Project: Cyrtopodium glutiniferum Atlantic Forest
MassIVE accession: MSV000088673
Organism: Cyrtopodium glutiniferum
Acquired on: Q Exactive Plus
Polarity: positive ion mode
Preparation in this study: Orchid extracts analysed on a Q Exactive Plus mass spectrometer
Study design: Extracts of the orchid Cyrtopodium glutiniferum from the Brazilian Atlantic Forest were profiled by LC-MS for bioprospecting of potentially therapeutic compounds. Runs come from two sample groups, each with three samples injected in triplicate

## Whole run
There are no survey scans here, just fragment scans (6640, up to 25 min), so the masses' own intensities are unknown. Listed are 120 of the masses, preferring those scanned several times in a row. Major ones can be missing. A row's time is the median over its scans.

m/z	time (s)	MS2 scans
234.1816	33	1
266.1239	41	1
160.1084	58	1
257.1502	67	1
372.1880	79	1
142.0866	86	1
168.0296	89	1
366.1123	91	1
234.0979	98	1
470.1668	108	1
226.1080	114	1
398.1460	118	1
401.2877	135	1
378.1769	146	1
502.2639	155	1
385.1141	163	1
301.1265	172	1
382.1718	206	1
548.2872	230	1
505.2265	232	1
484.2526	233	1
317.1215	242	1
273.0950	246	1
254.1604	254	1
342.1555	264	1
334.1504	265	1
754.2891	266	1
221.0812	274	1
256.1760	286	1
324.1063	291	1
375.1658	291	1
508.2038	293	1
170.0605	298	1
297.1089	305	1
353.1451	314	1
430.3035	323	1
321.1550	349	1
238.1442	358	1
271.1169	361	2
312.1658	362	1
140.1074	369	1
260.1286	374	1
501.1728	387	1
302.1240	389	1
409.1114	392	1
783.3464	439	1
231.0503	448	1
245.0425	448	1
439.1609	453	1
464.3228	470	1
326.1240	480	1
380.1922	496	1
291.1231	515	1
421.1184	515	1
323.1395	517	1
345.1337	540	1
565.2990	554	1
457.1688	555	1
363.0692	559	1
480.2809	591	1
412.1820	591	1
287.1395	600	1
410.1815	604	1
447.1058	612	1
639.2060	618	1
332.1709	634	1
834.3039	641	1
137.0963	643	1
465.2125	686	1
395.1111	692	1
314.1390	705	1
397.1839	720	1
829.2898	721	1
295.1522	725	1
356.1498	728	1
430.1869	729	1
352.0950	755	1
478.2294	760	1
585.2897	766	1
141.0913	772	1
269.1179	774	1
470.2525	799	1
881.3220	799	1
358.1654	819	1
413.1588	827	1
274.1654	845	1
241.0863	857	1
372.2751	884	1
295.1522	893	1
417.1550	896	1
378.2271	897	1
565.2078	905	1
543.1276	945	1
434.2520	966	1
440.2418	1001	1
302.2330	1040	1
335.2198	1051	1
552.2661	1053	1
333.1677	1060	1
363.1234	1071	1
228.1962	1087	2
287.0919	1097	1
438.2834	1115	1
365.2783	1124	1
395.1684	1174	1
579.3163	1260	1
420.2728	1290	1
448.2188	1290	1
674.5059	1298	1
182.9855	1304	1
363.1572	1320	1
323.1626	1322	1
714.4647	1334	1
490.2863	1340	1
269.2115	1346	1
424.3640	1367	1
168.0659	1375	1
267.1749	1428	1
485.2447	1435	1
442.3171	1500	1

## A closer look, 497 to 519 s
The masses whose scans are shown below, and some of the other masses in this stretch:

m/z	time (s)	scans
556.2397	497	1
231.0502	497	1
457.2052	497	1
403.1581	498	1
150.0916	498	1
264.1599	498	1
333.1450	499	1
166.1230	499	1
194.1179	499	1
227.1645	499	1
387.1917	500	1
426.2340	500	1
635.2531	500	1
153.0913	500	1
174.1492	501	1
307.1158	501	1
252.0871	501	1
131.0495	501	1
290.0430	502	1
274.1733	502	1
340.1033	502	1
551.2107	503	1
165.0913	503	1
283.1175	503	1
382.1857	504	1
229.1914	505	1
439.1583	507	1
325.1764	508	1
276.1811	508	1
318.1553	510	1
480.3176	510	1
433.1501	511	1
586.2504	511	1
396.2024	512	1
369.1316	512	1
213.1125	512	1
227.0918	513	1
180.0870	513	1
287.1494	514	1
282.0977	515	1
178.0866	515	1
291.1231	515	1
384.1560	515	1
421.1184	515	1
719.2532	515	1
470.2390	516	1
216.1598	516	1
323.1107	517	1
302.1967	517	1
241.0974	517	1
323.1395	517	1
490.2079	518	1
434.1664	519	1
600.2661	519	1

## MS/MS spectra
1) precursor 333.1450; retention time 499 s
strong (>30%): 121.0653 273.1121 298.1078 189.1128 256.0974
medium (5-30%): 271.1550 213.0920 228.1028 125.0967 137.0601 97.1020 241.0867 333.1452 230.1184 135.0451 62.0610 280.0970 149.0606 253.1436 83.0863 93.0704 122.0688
Ion formula probably C17H21N2O5+. A better scan would help confirm this. (p = 0.77).
Peak formulas, by exact mass:
- 333.1452 C17H21N2O5+ precursor
- 256.0974 C15H14NO3+ (C2H7NO2 lost)
- 241.0867 C15H13O3+ (C2H8N2O2 lost)
- 230.1184 C14H16NO2+ (C3H5NO3 lost)
- 228.1028 C14H14NO2+ (C3H7NO3 lost)
- 213.0920 C14H13O2+ (C3H8N2O3 lost)
- 189.1128 C9H17O4+ (C8H4N2O lost)
- 149.0606 C9H9O2+ (C8H12N2O3 lost)
- 137.0601 C8H9O2+ (C9H12N2O3 lost)
- 135.0451 C8H7O2+ (C9H14N2O3 lost)
- 125.0967 C8H13O+
- 121.0653 C8H9O+
- 97.1020 C7H13+
- 93.0704 C7H9+
- 83.0863 C6H11+
- 62.0610 C2H8NO+

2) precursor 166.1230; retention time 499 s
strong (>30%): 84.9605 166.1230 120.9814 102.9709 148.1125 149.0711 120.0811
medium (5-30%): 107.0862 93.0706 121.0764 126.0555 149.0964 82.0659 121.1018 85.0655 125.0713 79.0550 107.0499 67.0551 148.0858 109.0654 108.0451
Ion formula C10H16NO+; adduct and structure open.

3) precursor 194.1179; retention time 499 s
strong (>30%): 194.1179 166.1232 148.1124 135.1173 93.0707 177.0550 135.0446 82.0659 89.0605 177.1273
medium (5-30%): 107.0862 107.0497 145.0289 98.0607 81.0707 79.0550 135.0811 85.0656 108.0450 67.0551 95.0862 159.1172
C11H16NO2+; most likely C11H15NO2 as [M+H]+. No structure assigned. (p = 0.72).
Peak formulas, by exact mass:
- 194.1179 C11H16NO2+ precursor
- 166.1232 C10H16NO+ (CO lost)
- 148.1124 C10H14N+ (CH2O2 lost)
- 135.1173 C10H15+ (CHNO2 lost)
- 135.0811 C9H11O+ (C2H5NO lost)
- 135.0446 C8H7O2+ (C3H9N lost)
- 108.0450 C6H6NO+ (C5H10O lost)
- 107.0862 C8H11+ (C3H5NO2 lost)
- 107.0497 C7H7O+ (C4H9NO lost)
- 98.0607 C5H8NO+ (C6H8O lost)
- 95.0862 C7H11+ (C4H5NO2 lost)
- 93.0707 C7H9+ (C4H7NO2 lost)
- 85.0656 C5H9O+ (C6H7NO lost)
- 82.0659 C5H8N+ (C6H8O2 lost)
- 81.0707 C6H9+ (C5H7NO2 lost)
- 79.0550 C6H7+ (C5H9NO2 lost)
- 67.0551 C5H7+ (C6H9NO2 lost)

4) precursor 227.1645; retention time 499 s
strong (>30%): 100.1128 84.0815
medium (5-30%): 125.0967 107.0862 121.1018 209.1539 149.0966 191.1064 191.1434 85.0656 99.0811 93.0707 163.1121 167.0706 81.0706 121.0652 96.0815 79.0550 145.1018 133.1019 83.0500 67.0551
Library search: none. No formula scored well. Losses from the precursor: H2O to 209.1539, 2 H2O to 191.1434. Small ions: 125.0967 C8H13O+, 121.1018 C9H13+, 107.0862 C8H11+, 99.0811 C6H11O+, 93.0707 C7H9+, 85.0656 C5H9O+, 83.0500 C5H7O+, 81.0706 C6H9+, 79.0550 C6H7+.

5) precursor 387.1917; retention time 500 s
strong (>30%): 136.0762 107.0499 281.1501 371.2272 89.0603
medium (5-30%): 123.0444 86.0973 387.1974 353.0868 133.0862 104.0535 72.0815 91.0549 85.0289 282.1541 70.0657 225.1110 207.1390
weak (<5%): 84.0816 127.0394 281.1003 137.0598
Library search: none. No formula scored well. Small ions: 136.0762 C8H10NO+, 133.0862 C6H13O3+, 123.0444 C7H7O2+, 107.0499 C7H7O+, 91.0549 C7H7+, 89.0603 C4H9O2+, 86.0973 C5H12N+, 85.0289 C4H5O2+, 72.0815 C4H10N+, 70.0657 C4H8N+. Possible markers: 136.0762 (tyrosine immonium), 89.0603 (polyethylene glycol unit), 86.0973 (leucine or isoleucine immonium).

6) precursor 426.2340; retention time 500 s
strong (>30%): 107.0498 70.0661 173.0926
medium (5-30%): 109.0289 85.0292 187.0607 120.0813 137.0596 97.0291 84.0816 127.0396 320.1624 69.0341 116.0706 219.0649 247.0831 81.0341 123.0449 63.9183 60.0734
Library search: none. No formula scored well. Small ions: 173.0926 C7H13N2O3+, 127.0396 C6H7O3+, 123.0449 C7H7O2+, 120.0813 C8H10N+, 109.0289 C6H5O2+, 107.0498 C7H7O+, 97.0291 C5H5O2+, 85.0292 C4H5O2+, 84.0816 C5H10N+, 81.0341 C5H5O+, 69.0341 C4H5O+. Possible markers: 120.0813 (phenylalanine immonium).

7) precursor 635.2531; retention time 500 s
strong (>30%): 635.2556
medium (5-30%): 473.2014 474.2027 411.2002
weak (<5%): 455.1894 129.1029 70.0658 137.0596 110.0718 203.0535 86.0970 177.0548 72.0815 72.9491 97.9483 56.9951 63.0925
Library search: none. No formula scored well. Losses from the precursor: C6H10O5 to 473.2014. Small ions: 129.1029 C6H13N2O+, 110.0718 C5H8N3+, 86.0970 C5H12N+, 72.0815 C4H10N+, 70.0658 C4H8N+. Possible markers: 70.0658 (proline immonium).

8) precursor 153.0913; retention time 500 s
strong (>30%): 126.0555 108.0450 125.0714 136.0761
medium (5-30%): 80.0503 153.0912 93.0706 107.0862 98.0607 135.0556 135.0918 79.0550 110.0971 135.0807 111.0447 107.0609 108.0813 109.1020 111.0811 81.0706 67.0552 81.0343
C9H13O2+; most likely C9H12O2 as [M+H]+. No structure assigned. Some main peaks are unassigned, so the spectrum may be mixed.

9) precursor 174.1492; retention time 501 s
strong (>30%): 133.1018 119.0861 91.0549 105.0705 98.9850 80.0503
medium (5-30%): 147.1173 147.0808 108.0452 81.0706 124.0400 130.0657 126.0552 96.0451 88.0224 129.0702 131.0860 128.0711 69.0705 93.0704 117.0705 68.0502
C9H20NO2+; most likely C9H19NO2 as [M+H]+. No structure assigned. Some main peaks are unassigned, so the spectrum may be mixed.

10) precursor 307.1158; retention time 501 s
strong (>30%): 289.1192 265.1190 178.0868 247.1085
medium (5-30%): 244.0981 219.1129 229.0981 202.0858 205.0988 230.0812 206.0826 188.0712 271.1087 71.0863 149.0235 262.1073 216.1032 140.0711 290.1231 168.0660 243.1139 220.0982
Ion formula probably C14H20NaO6+. A better scan would help confirm this.

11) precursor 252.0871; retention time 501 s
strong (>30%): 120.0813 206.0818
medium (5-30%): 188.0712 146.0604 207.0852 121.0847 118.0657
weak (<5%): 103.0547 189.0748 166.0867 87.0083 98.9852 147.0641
[M+H]+ of C12H13NO5, probably n-carboxyacetyl-d-phenylalanine, O=C(O)CC(=O)NC(Cc1ccccc1)C(=O)O. (p = 0.75). Likely class: Carboxylic acids and derivatives.
Peak formulas, by exact mass:
- 206.0818 C11H12NO3+ (CH2O2 lost)
- 188.0712 C11H10NO2+ (CH2O2 + H2O lost)
- 146.0604 C9H8NO+ (C3H6O4 lost)
- 120.0813 C8H10N+ phenylalanine immonium
- 118.0657 C8H8N+ (C4H6O5 lost)
Possible structures for C12H13NO5 [M+H]+ (probability):
- 75% n-carboxyacetyl-d-phenylalanine, O=C(O)CC(=O)NC(Cc1ccccc1)C(=O)O
- 25% not listed

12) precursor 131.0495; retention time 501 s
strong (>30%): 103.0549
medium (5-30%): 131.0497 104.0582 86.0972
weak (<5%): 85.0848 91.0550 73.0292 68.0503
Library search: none. No formula scored well. Losses from the precursor: CO to 103.0549. Small ions: 103.0549 C8H7+.

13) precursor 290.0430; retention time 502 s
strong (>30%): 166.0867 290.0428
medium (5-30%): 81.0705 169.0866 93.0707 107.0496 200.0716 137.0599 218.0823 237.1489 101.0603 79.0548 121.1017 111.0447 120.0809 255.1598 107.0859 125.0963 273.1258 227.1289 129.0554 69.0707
Elutes with scan 11, and together they fit one molecule, C12H13NO5, as [M+H]+ there and [M+K]+ here. Tentatively n-carboxyacetyl-d-phenylalanine, O=C(O)CC(=O)NC(Cc1ccccc1)C(=O)O (C12H13NO5, [M+K]+). (p = 0.68). Likely class: Carboxylic acids and derivatives. Another ion of the same compound would help confirm this.
Peak formulas, by exact mass:
- 290.0428 C12H13KNO5+ precursor
- 200.0716 C12H10NO2+
- 169.0866 C9H13O3+ (C3KNO2 lost)
- 166.0867 C9H12NO2+ (C3HKO3 lost)
- 137.0599 C8H9O2+ (C4H4KNO3 lost)
- 129.0554 C6H9O3+ (C6H4KNO2 lost)
- 121.1017 C9H13+ (C3KNO5 lost)
- 120.0809 C8H10N+ (C4H3KO5 lost)
- 111.0447 C6H7O2+ (C6H6KNO3 lost)
- 107.0859 C8H11+ (C4H2KNO5 lost)
- 107.0496 C7H7O+ (C5H6KNO4 lost)
- 101.0603 C5H9O2+ (C7H4KNO3 lost)
- 93.0707 C7H9+ (C5H4KNO5 lost)
- 81.0705 C6H9+
- 79.0548 C6H7+
- 69.0707 C5H9+

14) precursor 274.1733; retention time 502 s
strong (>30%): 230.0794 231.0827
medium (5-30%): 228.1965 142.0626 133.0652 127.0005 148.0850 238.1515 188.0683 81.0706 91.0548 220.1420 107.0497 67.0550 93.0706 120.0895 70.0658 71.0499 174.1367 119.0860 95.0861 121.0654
Ion formula probably C14H25O5+. What was isolated is the M+1 isotope of that ion.

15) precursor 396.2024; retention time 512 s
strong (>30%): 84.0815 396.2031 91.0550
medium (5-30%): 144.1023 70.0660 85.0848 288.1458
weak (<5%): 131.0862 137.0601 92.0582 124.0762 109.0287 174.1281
Ion formula probably C20H30NO7+. (p = 0.72).
Peak formulas, by exact mass:
- 396.2031 C20H30NO7+ precursor
- 288.1458 C13H22NO6+ (C7H8O lost)
- 144.1023 C7H14NO2+
- 91.0550 C7H7+
- 84.0815 C5H10N+
- 70.0660 C4H8N+

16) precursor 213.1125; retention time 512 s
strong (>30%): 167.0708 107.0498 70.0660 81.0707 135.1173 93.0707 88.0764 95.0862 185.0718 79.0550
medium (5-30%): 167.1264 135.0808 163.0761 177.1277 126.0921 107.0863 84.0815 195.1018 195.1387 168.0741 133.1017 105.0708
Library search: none. No formula scored well. Losses from the precursor: H2O to 195.1018, C2H6O to 167.0708, C5H8O4 to 81.0707. Small ions: 135.1173 C10H15+, 135.0808 C9H11O+, 133.1017 C10H13+, 107.0863 C8H11+, 107.0498 C7H7O+, 105.0708 C8H9+, 95.0862 C7H11+, 93.0707 C7H9+, 88.0764 C4H10NO+, 84.0815 C5H10N+, 81.0707 C6H9+, 79.0550 C6H7+, 70.0660 C4H8N+. Possible markers: 84.0815 (lysine or pipecolate immonium), 70.0660 (proline immonium).

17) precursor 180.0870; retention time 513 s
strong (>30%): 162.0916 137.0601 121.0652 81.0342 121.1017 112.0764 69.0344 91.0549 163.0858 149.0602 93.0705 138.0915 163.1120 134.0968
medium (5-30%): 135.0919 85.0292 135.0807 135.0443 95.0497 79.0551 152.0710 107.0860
Ion formula probably C6H14NO5+. Another ion of the same compound would help confirm this. Some main peaks are unassigned, so the spectrum may be mixed.

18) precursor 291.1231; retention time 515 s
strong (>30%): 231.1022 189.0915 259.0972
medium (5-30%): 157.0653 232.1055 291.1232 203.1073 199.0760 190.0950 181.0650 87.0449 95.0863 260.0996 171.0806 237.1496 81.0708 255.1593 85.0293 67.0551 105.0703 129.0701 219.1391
C16H19O5+; most likely C16H18O5 as [M+H]+. No structure assigned. (p = 0.87).
Peak formulas, by exact mass:
- 291.1232 C16H19O5+ precursor
- 259.0972 C15H15O4+ (CH4O lost)
- 231.1022 C14H15O3+ (C2H4O2 lost)
- 219.1391 C14H19O2+ (C2O3 lost)
- 203.1073 C13H15O2+ (C3H4O3 lost)
- 199.0760 C13H11O2+ (C3H8O3 lost)
- 189.0915 C12H13O2+ (C4H6O3 lost)
- 181.0650 C13H9O+
- 171.0806 C12H11O+ (C4H8O4 lost)
- 157.0653 C11H9O+ (C5H10O4 lost)
- 129.0701 C10H9+ (C6H10O5 lost)
- 105.0703 C8H9+ (C8H10O5 lost)
- 95.0863 C7H11+ (C9H8O5 lost)
- 87.0449 C4H7O2+
- 85.0293 C4H5O2+
- 81.0708 C6H9+
- 67.0551 C5H7+

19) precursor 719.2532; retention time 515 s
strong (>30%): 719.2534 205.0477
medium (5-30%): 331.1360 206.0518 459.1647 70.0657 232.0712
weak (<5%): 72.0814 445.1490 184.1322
C33H44NaO16+; most likely C33H44O16 as [M+Na]+. No structure assigned. (p = 0.91).
Peak formulas, by exact mass:
- 719.2534 C33H44NaO16+ precursor
- 459.1647 C22H28NaO9+
- 445.1490 C21H26NaO9+
- 205.0477 C9H10NaO4+
Possible structures for C33H44O16 [M+Na]+ (probability):
- 21% COc1cc(C(O)C(CO)Oc2c(OC)cc(C(O)C(CO)Oc3c(OC)cc(C(O)C(O)CO)cc3OC)cc2OC)cc(OC)c1O (in silico)
- 79% not listed

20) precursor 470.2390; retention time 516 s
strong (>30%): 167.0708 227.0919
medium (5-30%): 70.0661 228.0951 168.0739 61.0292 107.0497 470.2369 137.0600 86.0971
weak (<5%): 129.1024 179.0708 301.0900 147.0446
C23H36NO9+; most likely C23H32O9 as [M+NH4]+. No structure assigned. (p = 0.96).
Peak formulas, by exact mass:
- 470.2369 C23H36NO9+ precursor
- 227.0919 C11H15O5+
- 167.0708 C9H11O3+
- 137.0600 C8H9O2+
- 107.0497 C7H7O+
- 61.0292 C2H5O2+

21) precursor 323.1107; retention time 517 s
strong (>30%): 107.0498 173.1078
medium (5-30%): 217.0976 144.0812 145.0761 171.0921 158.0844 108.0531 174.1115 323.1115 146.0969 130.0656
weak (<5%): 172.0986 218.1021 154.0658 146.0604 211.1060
Ion formula probably C14H20NaO7+. Another ion of the same compound would help confirm this.

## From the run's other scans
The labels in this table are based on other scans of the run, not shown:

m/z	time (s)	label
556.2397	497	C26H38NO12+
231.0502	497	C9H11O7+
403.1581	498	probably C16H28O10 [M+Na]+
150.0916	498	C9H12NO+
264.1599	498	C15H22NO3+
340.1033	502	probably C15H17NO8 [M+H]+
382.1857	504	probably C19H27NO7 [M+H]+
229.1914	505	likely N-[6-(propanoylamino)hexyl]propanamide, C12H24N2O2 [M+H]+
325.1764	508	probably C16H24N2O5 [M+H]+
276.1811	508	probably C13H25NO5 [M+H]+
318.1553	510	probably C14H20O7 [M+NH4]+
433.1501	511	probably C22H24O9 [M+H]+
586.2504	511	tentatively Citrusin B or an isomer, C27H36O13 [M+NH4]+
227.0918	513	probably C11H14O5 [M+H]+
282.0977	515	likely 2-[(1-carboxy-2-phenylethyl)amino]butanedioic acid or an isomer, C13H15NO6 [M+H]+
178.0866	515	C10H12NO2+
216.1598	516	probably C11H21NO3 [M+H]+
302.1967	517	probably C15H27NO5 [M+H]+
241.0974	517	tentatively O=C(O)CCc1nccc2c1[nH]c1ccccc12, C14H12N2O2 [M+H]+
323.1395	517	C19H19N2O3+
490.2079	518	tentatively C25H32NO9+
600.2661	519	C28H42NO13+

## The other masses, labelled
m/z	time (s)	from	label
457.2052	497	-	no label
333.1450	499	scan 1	tentatively C17H21N2O5+
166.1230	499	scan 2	probably C10H16NO+
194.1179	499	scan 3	probably C11H15NO2 [M+H]+
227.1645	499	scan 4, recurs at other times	no label (perhaps background, or a peak's tail)
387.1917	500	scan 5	no label
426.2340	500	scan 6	no label
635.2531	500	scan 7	no label
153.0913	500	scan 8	probably C9H12O2 [M+H]+ (the spectrum may be mixed)
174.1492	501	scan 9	probably C9H19NO2 [M+H]+ (the spectrum may be mixed)
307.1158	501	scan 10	tentatively C14H20NaO6+
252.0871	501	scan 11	likely n-carboxyacetyl-d-phenylalanine, C12H13NO5 [M+H]+
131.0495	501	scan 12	no label
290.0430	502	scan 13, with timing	probably [M+K]+ of the molecule that gives 252.0871 (likely n-carboxyacetyl-d-phenylalanine)
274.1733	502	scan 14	perhaps an isotope peak of C14H25O5+
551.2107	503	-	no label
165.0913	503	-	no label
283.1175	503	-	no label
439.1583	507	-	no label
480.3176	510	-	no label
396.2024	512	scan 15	tentatively C20H30NO7+
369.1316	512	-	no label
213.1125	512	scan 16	no label
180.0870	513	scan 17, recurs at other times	tentatively C6H14NO5+ (the spectrum may be mixed) (perhaps background, or a peak's tail)
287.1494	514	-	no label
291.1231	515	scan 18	probably C16H18O5 [M+H]+
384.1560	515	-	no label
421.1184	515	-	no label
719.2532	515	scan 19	probably C33H44O16 [M+Na]+
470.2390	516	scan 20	probably C23H32O9 [M+NH4]+
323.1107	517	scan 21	tentatively C14H20NaO7+
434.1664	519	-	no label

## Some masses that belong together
- At 501 s, 2 masses probably come from one molecule, likely n-carboxyacetyl-d-phenylalanine (C12H13NO5): 252.0871 [M+H]+ and 290.0430 [M+K]+.